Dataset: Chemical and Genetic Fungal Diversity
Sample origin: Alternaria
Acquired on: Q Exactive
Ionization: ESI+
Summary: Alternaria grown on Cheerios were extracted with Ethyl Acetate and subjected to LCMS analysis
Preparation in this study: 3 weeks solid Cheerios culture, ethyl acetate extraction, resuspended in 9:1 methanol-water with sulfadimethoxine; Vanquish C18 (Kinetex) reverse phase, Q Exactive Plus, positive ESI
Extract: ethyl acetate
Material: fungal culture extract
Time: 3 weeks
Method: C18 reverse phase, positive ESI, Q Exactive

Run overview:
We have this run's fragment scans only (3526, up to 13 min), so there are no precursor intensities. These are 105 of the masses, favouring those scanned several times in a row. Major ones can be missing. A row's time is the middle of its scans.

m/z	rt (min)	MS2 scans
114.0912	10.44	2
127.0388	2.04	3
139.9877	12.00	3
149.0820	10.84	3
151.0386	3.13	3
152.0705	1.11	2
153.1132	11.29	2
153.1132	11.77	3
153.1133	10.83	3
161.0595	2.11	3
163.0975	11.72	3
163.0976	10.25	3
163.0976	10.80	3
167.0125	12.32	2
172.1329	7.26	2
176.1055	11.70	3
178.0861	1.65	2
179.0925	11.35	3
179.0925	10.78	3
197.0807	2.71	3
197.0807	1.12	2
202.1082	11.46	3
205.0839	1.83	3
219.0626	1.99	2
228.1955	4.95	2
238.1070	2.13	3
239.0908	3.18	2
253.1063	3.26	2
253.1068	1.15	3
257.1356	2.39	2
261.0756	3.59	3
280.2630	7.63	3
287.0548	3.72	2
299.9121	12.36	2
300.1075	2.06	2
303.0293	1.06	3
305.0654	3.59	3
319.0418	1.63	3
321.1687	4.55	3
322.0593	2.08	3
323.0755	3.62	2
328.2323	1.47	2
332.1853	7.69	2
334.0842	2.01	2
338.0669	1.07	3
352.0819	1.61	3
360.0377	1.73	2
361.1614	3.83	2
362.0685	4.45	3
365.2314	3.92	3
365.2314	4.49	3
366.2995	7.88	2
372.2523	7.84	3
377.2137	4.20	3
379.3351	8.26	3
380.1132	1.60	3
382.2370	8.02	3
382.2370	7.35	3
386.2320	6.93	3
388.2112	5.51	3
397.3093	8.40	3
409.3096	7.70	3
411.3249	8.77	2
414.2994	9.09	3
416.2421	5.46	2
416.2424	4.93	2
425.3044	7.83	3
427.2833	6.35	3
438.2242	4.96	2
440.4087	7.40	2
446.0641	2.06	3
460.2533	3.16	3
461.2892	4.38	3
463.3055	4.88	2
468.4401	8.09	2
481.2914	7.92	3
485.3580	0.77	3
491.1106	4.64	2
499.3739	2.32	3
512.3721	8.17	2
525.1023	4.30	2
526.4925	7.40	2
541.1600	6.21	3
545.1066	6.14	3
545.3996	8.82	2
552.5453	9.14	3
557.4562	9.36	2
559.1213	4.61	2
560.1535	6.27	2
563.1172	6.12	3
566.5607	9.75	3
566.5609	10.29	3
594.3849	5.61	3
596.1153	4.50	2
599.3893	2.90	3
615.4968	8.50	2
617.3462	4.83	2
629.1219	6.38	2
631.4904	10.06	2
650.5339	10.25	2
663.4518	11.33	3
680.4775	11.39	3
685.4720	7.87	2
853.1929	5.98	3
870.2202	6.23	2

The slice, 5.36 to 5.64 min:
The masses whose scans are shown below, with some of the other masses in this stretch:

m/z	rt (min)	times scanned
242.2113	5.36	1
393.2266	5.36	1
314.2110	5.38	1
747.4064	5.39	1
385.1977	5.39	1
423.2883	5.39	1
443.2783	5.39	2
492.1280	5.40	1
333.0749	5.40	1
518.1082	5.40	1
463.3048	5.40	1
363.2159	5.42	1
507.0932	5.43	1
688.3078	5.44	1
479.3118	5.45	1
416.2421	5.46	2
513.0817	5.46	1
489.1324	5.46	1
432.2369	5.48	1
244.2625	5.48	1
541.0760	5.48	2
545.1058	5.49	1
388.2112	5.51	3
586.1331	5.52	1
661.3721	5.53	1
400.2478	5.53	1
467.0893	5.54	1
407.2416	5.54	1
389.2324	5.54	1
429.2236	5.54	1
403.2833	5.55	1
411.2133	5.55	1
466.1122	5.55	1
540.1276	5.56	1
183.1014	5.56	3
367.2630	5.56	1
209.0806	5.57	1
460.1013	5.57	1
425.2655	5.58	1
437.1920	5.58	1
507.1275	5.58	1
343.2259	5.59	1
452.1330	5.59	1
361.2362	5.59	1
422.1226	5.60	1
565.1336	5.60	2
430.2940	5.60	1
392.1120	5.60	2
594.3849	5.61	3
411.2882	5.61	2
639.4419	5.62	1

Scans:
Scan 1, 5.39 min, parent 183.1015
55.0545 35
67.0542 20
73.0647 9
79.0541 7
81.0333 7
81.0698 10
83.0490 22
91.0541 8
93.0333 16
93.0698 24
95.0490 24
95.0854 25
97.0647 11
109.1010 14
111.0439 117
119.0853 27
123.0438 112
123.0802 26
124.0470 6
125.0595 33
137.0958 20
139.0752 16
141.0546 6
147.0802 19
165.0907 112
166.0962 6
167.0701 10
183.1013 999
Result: Likely formula C10H14O3 ([M+H]+, ion C10H15O3+).
Fragment ions: 183.1013 precursor; 167.0701 C9H11O3+ (CH4 lost); 165.0907 C10H13O2+ (H2O lost); 147.0802 C10H11O+ (2 H2O lost); 141.0546 C7H9O3+ (C3H6 lost); 139.0752 C8H11O2+ (C2H4O lost); 137.0958 C9H13O+ (CH2O2 lost); 125.0595 C7H9O2+ (C3H6O lost); 123.0802 C8H11O+ (C2H4O2 lost); 123.0438 C7H7O2+ (C3H8O lost); 119.0853 C9H11+ (CH2O2 + H2O lost); 111.0439 C6H7O2+ (C4H8O lost); 109.1010 C8H13+ (C2H2O3 lost); 97.0647 C6H9O+ (C4H6O2 lost); 95.0854 C7H11+ (C3H4O3 lost); 95.0490 C6H7O+ (C4H8O2 lost); 93.0698 C7H9+ (C3H6O3 lost); 93.0333 C6H5O+ (C4H10O2 lost); 91.0541 C7H7+ (C3H8O3 lost); 83.0490 C5H7O+; 81.0698 C6H9+; 81.0333 C5H5O+; 79.0541 C6H7+; 73.0647 C4H9O+; 67.0542 C5H7+; 55.0545 C4H7+

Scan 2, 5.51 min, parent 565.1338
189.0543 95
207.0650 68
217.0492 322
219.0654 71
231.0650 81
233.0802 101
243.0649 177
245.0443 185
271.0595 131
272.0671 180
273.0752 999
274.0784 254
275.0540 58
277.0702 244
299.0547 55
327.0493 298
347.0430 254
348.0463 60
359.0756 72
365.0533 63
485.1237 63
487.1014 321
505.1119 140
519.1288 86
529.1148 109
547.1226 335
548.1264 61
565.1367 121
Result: Likely formula C29H24O12 ([M+H]+, ion C29H25O12+).
Fragment ions: 565.1367 precursor; 547.1226 C29H23O11+ (H2O lost); 519.1288 C28H23O10+ (CH2O2 lost); 505.1119 C27H21O10+ (C2H4O2 lost); 487.1014 C27H19O9+ (C2H6O3 lost); 485.1237 C28H21O8+ (CH4O4 lost); 359.0756 C18H15O8+; 327.0493 C17H11O7+; 299.0547 C16H11O6+; 277.0702 C14H13O6+; 275.0540 C14H11O6+; 273.0752 C15H13O5+; 272.0671 C15H12O5+•; 271.0595 C15H11O5+; 245.0443 C13H9O5+; 243.0649 C14H11O4+; 233.0802 C13H13O4+; 231.0650 C13H11O4+; 219.0654 C12H11O4+; 217.0492 C12H9O4+; 207.0650 C11H11O4+; 189.0543 C11H9O3+

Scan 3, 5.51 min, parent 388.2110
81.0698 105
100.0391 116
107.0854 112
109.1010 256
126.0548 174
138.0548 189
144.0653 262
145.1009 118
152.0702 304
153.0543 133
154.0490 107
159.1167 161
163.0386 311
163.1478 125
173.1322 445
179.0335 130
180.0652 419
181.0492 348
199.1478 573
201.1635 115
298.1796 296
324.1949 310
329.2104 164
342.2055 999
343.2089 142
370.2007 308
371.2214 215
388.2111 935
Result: The ion is C22H30NO5+.
Fragment ions: 388.2111 precursor; 370.2007 C22H28NO4+ (H2O lost); 342.2055 C21H28NO3+ (CH2O2 lost); 329.2104 C21H29O3+ (CHNO2 lost); 324.1949 C21H26NO2+ (CH2O2 + H2O lost); 298.1796 C19H24NO2+ (C3H6O3 lost); 201.1635 C15H21+; 199.1478 C15H19+; 181.0492 C9H9O4+; 180.0652 C9H10NO3+; 179.0335 C9H7O4+; 173.1322 C13H17+; 163.1478 C12H19+; 163.0386 C9H7O3+; 159.1167 C12H15+; 154.0490 C7H8NO3+; 153.0543 C8H9O3+; 152.0702 C8H10NO2+; 145.1009 C11H13+; 144.0653 C6H10NO3+; 138.0548 C7H8NO2+; 126.0548 C6H8NO2+; 109.1010 C8H13+; 107.0854 C8H11+; 100.0391 C4H6NO2+; 81.0698 C6H9+

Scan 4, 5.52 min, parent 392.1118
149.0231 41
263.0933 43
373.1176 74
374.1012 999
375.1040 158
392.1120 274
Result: Tentative composition C22H18NO6+.
Fragment ions: 392.1120 precursor; 374.1012 C22H16NO5+ (H2O lost); 149.0231 C8H5O3+

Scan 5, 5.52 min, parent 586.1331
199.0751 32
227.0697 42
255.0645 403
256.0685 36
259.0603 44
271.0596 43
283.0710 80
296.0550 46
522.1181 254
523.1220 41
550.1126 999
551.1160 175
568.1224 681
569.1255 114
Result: Likely formula C31H23NO11 ([M+H]+, ion C31H24NO11+).
Fragment ions: 568.1224 C31H22NO10+ (H2O lost); 550.1126 C31H20NO9+ (2 H2O lost); 522.1181 C30H20NO8+ (CH2O2 + H2O lost); 296.0550 C16H10NO5+; 271.0596 C15H11O5+; 259.0603 C14H11O5+; 255.0645 C15H11O4+; 227.0697 C14H11O3+

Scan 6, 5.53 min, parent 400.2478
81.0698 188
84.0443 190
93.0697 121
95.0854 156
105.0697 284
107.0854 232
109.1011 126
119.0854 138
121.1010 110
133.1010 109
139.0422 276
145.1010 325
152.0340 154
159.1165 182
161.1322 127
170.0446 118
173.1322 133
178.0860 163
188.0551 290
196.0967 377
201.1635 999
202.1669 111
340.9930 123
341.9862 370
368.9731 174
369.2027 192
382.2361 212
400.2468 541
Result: Likely Altersetin, CC=CC=CC1C=CC2CC(C)CCC2C1(C)C(O)=C1C(=O)NC(C(C)O)C1=O (C24H33NO4, [M+H]+). Class: Pyrrolines.
Chance of each structure for C24H33NO4 [M+H]+: 78% Altersetin, CC=CC=CC1C=CC2CC(C)CCC2C1(C)C(O)=C1C(=O)NC(C(C)O)C1=O; 10% CC=CC=CC1C=CC2CC(C)CCC2C1(C)C(O)=C1C(=O)C(CO)N(C)C1=O; 12% none of these
Fragment ions: 400.2468 precursor; 382.2361 C24H32NO3+ (H2O lost); 201.1635 C15H21+; 196.0967 C10H14NO3+; 178.0860 C10H12NO2+; 173.1322 C13H17+; 170.0446 C7H8NO4+; 161.1322 C12H17+; 159.1165 C12H15+; 152.0340 C7H6NO3+; 145.1010 C11H13+; 133.1010 C10H13+; 121.1010 C9H13+; 119.0854 C9H11+; 109.1011 C8H13+; 107.0854 C8H11+; 105.0697 C8H9+; 95.0854 C7H11+; 93.0697 C7H9+; 84.0443 C4H6NO+; 81.0698 C6H9+

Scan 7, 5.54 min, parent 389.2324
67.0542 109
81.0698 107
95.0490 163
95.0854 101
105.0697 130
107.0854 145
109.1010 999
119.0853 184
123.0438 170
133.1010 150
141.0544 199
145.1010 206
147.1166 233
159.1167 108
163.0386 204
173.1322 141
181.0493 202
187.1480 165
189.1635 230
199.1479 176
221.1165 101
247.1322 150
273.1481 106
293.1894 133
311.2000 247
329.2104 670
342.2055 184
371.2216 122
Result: Likely formula C23H32O5 ([M+H]+, ion C23H33O5+). Class: Prenol lipids.
Chance of each structure for C23H32O5 [M+H]+: 11% Tricycloalternarene b, CC(=O)OCC(C)=CCCC(C)C1=CCC2(C)OC3=C(CC12)C(=O)C(O)CC3; 4% CC(=O)OC(C)(C)C=CCC(C)C1=CCC2(C)OC3=C(CC12)C(=O)C(O)CC3 (in silico); 4% CC(=O)OCC(C)=CCCC(C)C1=CCC2(C)OC3=C(CC12)C(=O)CCC3O (in silico); 81% none of these
Fragment ions: 371.2216 C23H31O4+ (H2O lost); 329.2104 C21H29O3+ (C2H4O2 lost); 311.2000 C21H27O2+ (C2H6O3 lost); 293.1894 C21H25O+; 273.1481 C17H21O3+; 247.1322 C15H19O3+; 221.1165 C13H17O3+; 199.1479 C15H19+; 189.1635 C14H21+; 187.1480 C14H19+; 181.0493 C9H9O4+; 173.1322 C13H17+; 163.0386 C9H7O3+; 159.1167 C12H15+; 147.1166 C11H15+; 145.1010 C11H13+; 141.0544 C7H9O3+; 133.1010 C10H13+; 123.0438 C7H7O2+; 119.0853 C9H11+; 109.1010 C8H13+; 107.0854 C8H11+; 105.0697 C8H9+; 95.0854 C7H11+; 95.0490 C6H7O+; 81.0698 C6H9+; 67.0542 C5H7+

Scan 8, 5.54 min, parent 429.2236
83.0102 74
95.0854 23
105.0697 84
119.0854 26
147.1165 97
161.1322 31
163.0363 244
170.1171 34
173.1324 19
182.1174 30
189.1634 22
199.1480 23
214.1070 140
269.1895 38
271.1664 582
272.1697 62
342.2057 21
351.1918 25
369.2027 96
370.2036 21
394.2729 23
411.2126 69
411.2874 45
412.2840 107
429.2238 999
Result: Likely formula C23H34O6 ([M+Na]+, ion C23H34NaO6+).
Fragment ions: 429.2238 precursor; 411.2126 C23H32NaO5+ (H2O lost); 369.2027 C21H30NaO4+ (C2H4O2 lost); 351.1918 C21H28NaO3+ (C2H6O3 lost); 271.1664 C16H24NaO2+; 269.1895 C19H25O+; 199.1480 C15H19+; 163.0363 C7H8NaO3+; 161.1322 C12H17+; 147.1165 C11H15+; 119.0854 C9H11+; 105.0697 C8H9+; 83.0102 C2H4NaO2+

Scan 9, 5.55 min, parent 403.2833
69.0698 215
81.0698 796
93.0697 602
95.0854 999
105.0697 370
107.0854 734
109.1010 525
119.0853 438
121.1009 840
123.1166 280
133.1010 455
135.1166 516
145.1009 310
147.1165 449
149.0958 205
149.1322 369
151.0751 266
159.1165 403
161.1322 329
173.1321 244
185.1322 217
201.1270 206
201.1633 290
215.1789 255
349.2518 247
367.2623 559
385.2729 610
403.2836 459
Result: [M+H]+ of C25H38O4; best candidate, uncertain: terpestacin, CC1=CCC2(C)C(=O)C(O)=C(C(C)CO)C2CC=C(C)C(O)CCC(C)=CCC1.
Chance of each structure for C25H38O4 [M+H]+: 51% terpestacin, CC1=CCC2(C)C(=O)C(O)=C(C(C)CO)C2CC=C(C)C(O)CCC(C)=CCC1; 49% none of these
Fragment ions: 403.2836 precursor; 385.2729 C25H37O3+ (H2O lost); 367.2623 C25H35O2+ (2 H2O lost); 349.2518 C25H33O+ (3 H2O lost); 215.1789 C16H23+; 201.1633 C15H21+; 201.1270 C14H17O+; 185.1322 C14H17+; 173.1321 C13H17+; 161.1322 C12H17+; 159.1165 C12H15+; 151.0751 C9H11O2+; 149.1322 C11H17+; 149.0958 C10H13O+; 147.1165 C11H15+; 145.1009 C11H13+; 135.1166 C10H15+; 133.1010 C10H13+; 123.1166 C9H15+; 121.1009 C9H13+; 119.0853 C9H11+; 109.1010 C8H13+; 107.0854 C8H11+; 105.0697 C8H9+; 95.0854 C7H11+; 93.0697 C7H9+; 81.0698 C6H9+; 69.0698 C5H9+

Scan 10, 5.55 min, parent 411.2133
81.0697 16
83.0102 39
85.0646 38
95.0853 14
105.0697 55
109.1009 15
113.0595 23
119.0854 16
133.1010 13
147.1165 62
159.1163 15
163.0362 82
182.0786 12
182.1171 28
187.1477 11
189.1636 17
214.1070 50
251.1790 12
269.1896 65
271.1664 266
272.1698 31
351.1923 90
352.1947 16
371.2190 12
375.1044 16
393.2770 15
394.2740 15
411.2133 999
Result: Elutes with scan 7, and the two masses fit one molecule, C23H32O5, as [M+H]+ there and [M+Na]+ here. That would make the ion C23H32NaO5+.
Fragment ions: 411.2133 precursor; 351.1923 C21H28NaO3+ (C2H4O2 lost); 271.1664 C16H24NaO2+; 269.1896 C19H25O+; 251.1790 C19H23+; 189.1636 C14H21+; 187.1477 C14H19+; 163.0362 C7H8NaO3+; 159.1163 C12H15+; 147.1165 C11H15+; 133.1010 C10H13+; 119.0854 C9H11+; 113.0595 C6H9O2+; 109.1009 C8H13+; 105.0697 C8H9+; 95.0853 C7H11+; 85.0646 C5H9O+; 83.0102 C2H4NaO2+; 81.0697 C6H9+

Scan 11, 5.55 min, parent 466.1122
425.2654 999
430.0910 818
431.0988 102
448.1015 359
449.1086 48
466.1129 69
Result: Mass differences fit H2O to 448.1015, 2 H2O to 430.0910. Formula: undetermined. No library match.

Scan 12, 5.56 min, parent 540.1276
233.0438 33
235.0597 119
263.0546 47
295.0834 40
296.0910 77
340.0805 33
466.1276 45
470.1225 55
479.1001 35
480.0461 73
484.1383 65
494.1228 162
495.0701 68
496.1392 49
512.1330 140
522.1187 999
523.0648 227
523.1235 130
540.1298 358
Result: Likely formula C30H21NO9 ([M+H]+, ion C30H22NO9+).
Chance of each structure for C30H21NO9 [M+H]+: 37% Fredericamycin A, CC=CC=Cc1cc2cc3c(c(O)c2c(=O)[nH]1)C1(CC3)C(O)=c2c(=O)c3c(=O)cc(OC)c(=O)c=3c(=O)c2=C1O; 63% none of these
Fragment ions: 540.1298 precursor; 522.1187 C30H20NO8+ (H2O lost); 512.1330 C29H22NO8+ (CO lost); 496.1392 C29H22NO7+ (CO2 lost); 495.0701 C28H15O9+ (C2H7N lost); 494.1228 C29H20NO7+ (CH2O2 lost); 484.1383 C28H22NO7+ (C2O2 lost); 470.1225 C27H20NO7+ (C3H2O2 lost); 466.1276 C28H20NO6+ (C2H2O3 lost); 296.0910 C17H14NO4+; 263.0546 C13H11O6+; 235.0597 C12H11O5+

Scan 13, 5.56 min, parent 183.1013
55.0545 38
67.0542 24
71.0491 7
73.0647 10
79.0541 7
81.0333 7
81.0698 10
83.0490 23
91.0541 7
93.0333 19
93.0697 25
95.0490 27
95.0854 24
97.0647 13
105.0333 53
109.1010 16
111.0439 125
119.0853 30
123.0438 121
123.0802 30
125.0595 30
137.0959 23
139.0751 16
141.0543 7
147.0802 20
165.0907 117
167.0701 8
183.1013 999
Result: The ion is C10H15O3+.
Fragment ions: 183.1013 precursor; 167.0701 C9H11O3+ (CH4 lost); 165.0907 C10H13O2+ (H2O lost); 147.0802 C10H11O+ (2 H2O lost); 141.0543 C7H9O3+ (C3H6 lost); 139.0751 C8H11O2+ (C2H4O lost); 137.0959 C9H13O+ (CH2O2 lost); 125.0595 C7H9O2+ (C3H6O lost); 123.0802 C8H11O+ (C2H4O2 lost); 123.0438 C7H7O2+ (C3H8O lost); 119.0853 C9H11+ (CH2O2 + H2O lost); 111.0439 C6H7O2+ (C4H8O lost); 109.1010 C8H13+ (C2H2O3 lost); 105.0333 C7H5O+; 97.0647 C6H9O+ (C4H6O2 lost); 95.0854 C7H11+ (C3H4O3 lost); 95.0490 C6H7O+ (C4H8O2 lost); 93.0697 C7H9+ (C3H6O3 lost); 93.0333 C6H5O+ (C4H10O2 lost); 91.0541 C7H7+ (C3H8O3 lost); 83.0490 C5H7O+; 81.0698 C6H9+; 81.0333 C5H5O+; 79.0541 C6H7+; 73.0647 C4H9O+; 71.0491 C4H7O+; 67.0542 C5H7+; 55.0545 C4H7+

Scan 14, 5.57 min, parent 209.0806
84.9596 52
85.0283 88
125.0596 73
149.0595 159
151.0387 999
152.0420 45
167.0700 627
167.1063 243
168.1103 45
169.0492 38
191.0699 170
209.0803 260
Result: The ion is C11H13O4+.
Fragment ions: 209.0803 precursor; 191.0699 C11H11O3+ (H2O lost); 167.0700 C9H11O3+ (C2H2O lost); 151.0387 C8H7O3+ (C3H6O lost); 149.0595 C9H9O2+ (C2H4O2 lost); 125.0596 C7H9O2+ (C4H4O2 lost); 85.0283 C4H5O2+

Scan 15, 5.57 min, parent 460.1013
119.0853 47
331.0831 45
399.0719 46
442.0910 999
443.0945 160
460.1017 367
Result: Tentative composition C25H18NO8+.
Chance of each structure for C25H17NO8 [M+H]+: 10% COc1cc2oc3c(O)c4c(c(O)c3c(=O)c2cc1O)-c1c(cc2cc[nH]c(=O)c2c1O)CC4 (in silico); 90% none of these
Fragment ions: 460.1017 precursor; 442.0910 C25H16NO7+ (H2O lost)

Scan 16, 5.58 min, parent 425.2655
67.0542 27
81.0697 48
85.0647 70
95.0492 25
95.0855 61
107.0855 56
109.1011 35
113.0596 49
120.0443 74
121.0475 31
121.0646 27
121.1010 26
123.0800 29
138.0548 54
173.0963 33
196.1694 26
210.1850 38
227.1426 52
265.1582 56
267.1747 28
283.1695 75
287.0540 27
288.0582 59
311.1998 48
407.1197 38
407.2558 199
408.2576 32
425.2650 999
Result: Appears at about the same time as scan 9, and together they fit one molecule, C25H38O4, as [M+H]+ there and [M+Na]+ here. The ion is then C25H38NaO4+.
Chance of each structure for C25H38O4 [M+Na]+: 18% Oxprenoate, CCCC1CC2=CC(=O)CCC2(C)C2CCC3(C)C(CCC3(O)CCC(=O)O)C12; 10% CC(C)=CC1CC(C)C2(CCC3(C)CC4C5C(=CCC32)COC5(O)CC4(C)O)O1; 7% Drophiobolin A, CC1=CC(=O)C2C(C=O)=CCC3C(C)(CCC3(O)C(C)CCCC(C)(C)O)CC12; 6% CC(C)=CC1CC(C)C2(CCC3(C)CC4C5C(=CCC32)C(O)OC5CC4(C)O)O1; 59% none of these
Fragment ions: 425.2650 precursor; 407.2558 C25H36NaO3+ (H2O lost); 311.1998 C21H27O2+; 283.1695 C19H23O2+; 267.1747 C19H23O+; 227.1426 C16H19O+; 173.0963 C12H13O+; 123.0800 C8H11O+; 121.1010 C9H13+; 121.0646 C8H9O+; 113.0596 C6H9O2+; 109.1011 C8H13+; 107.0855 C8H11+; 95.0855 C7H11+; 95.0492 C6H7O+; 85.0647 C5H9O+; 81.0697 C6H9+; 67.0542 C5H7+

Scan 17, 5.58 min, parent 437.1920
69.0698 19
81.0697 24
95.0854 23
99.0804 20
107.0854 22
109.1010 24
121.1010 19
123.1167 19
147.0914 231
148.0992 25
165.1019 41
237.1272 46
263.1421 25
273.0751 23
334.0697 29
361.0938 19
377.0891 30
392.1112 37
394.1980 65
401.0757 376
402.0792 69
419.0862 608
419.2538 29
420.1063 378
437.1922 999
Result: Tentative composition C24H30NaO6+. A better scan would help confirm this. Some main peaks are unassigned, so the spectrum may be mixed.

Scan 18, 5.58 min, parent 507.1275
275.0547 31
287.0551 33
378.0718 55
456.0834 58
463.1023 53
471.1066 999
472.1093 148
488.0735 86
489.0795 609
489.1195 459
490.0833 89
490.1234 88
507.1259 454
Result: Likely formula C27H22O10 ([M+H]+, ion C27H23O10+).

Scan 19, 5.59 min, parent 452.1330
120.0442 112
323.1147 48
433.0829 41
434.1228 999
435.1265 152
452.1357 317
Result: Tentative composition C24H22NO8+. Another ion of the same compound would help confirm this.
Fragment ions: 452.1357 precursor; 434.1228 C24H20NO7+ (H2O lost); 120.0442 C7H6NO+

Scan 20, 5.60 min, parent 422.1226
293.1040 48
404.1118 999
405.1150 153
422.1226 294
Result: Tentative composition C23H20NO7+. Another ion of the same compound would help confirm this.
Fragment ions: 422.1226 precursor; 404.1118 C23H18NO6+ (H2O lost)

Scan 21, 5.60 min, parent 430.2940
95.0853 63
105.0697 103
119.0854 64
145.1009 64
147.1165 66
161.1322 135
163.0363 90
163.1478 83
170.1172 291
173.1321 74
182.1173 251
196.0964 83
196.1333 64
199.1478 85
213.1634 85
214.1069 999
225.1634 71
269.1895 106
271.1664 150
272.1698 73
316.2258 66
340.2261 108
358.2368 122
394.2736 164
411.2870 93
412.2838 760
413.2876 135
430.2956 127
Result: C26H39NO4, [M+H]+: n1(C)c(O)c(C(=O)C2C3C(C)CC(C)CC3C=CC2C2(C)OC2C)c(O)c1C(C)CC or an isomer (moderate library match).
Fragment ions: 430.2956 precursor; 412.2838 C26H38NO3+ (H2O lost); 394.2736 C26H36NO2+ (2 H2O lost); 358.2368 C22H32NO3+ (C4H8O lost); 340.2261 C22H30NO2+ (C4H10O2 lost); 316.2258 C20H30NO2+; 225.1634 C17H21+; 214.1069 C10H16NO4+; 213.1634 C16H21+; 196.1333 C11H18NO2+; 196.0964 C10H14NO3+; 182.1173 C10H16NO2+; 170.1172 C9H16NO2+; 163.1478 C12H19+; 161.1322 C12H17+; 147.1165 C11H15+; 145.1009 C11H13+; 119.0854 C9H11+; 105.0697 C8H9+; 95.0853 C7H11+

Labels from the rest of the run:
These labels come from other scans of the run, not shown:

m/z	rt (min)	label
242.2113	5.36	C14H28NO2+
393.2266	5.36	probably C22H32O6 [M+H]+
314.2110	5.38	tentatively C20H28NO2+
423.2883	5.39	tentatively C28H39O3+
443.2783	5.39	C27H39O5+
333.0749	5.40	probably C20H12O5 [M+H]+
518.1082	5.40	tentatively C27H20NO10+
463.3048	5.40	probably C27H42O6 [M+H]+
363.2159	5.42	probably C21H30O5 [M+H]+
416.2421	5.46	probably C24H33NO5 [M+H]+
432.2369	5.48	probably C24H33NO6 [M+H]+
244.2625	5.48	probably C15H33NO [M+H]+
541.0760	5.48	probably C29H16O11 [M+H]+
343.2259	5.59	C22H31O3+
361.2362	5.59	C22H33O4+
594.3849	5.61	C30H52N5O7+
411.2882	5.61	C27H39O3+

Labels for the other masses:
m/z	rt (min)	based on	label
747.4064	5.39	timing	probably [2M+Na]+ of the molecule that gives 363.2159 (C21H30O5)
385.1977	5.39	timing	probably [M+Na]+ of the molecule that gives 363.2159 (C21H30O5)
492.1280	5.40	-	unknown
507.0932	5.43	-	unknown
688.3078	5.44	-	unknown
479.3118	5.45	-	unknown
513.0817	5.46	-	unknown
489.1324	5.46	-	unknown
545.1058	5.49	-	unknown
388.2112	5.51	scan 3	C22H30NO5+
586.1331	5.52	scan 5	probably C31H23NO11 [M+H]+
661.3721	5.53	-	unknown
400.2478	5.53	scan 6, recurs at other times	likely Altersetin, C24H33NO4 [M+H]+ (perhaps background, or a peak's tail)
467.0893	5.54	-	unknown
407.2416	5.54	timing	probably [M+H]+ of the molecule that gives 429.2236 (C23H34O6)
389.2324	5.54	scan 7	probably C23H32O5 [M+H]+
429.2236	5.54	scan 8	probably C23H34O6 [M+Na]+
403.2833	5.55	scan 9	tentatively terpestacin, C25H38O4 [M+H]+
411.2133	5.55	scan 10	probably C23H32O5 [M+Na]+
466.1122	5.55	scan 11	unknown
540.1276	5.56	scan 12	probably C30H21NO9 [M+H]+
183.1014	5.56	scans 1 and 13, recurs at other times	probably C10H14O3 [M+H]+ (perhaps background, or a peak's tail)
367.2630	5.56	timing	probably [M+H-2H2O]+ of the molecule that gives 403.2833 (tentatively terpestacin)
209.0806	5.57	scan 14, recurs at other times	C11H13O4+ (perhaps background, or a peak's tail)
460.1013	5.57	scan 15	tentatively C25H18NO8+
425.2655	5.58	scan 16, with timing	probably [M+Na]+ of the molecule that gives 403.2833 (tentatively terpestacin)
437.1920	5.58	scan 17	tentatively C24H30NaO6+ (the spectrum may be mixed)
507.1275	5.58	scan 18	probably C27H22O10 [M+H]+
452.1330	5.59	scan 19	tentatively C24H22NO8+
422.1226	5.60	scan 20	tentatively C23H20NO7+
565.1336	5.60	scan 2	probably C29H24O12 [M+H]+
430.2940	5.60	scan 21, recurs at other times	tentatively CCC(C)c1c(O)c(C(=O)C2C3C(C)CC(C)CC3C=CC2C2(C)OC2C)c(O)n1C or an isomer, C26H39NO4 [M+H]+ (perhaps background, or a peak's tail)
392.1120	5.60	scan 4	tentatively C22H18NO6+
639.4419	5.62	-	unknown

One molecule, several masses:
- At 5.42 min, 3 masses probably come from one molecule, C21H30O5: 363.2159 [M+H]+, 385.1977 [M+Na]+ and 747.4064 [2M+Na]+.
- At 5.54 min, 2 masses probably come from one molecule, C23H34O6: 429.2236 [M+Na]+ and 407.2416 [M+H]+.
- At 5.55 min, 3 masses probably come from one molecule, tentatively terpestacin (C25H38O4): 403.2833 [M+H]+, 425.2655 [M+Na]+ and 367.2630 [M+H-2H2O]+.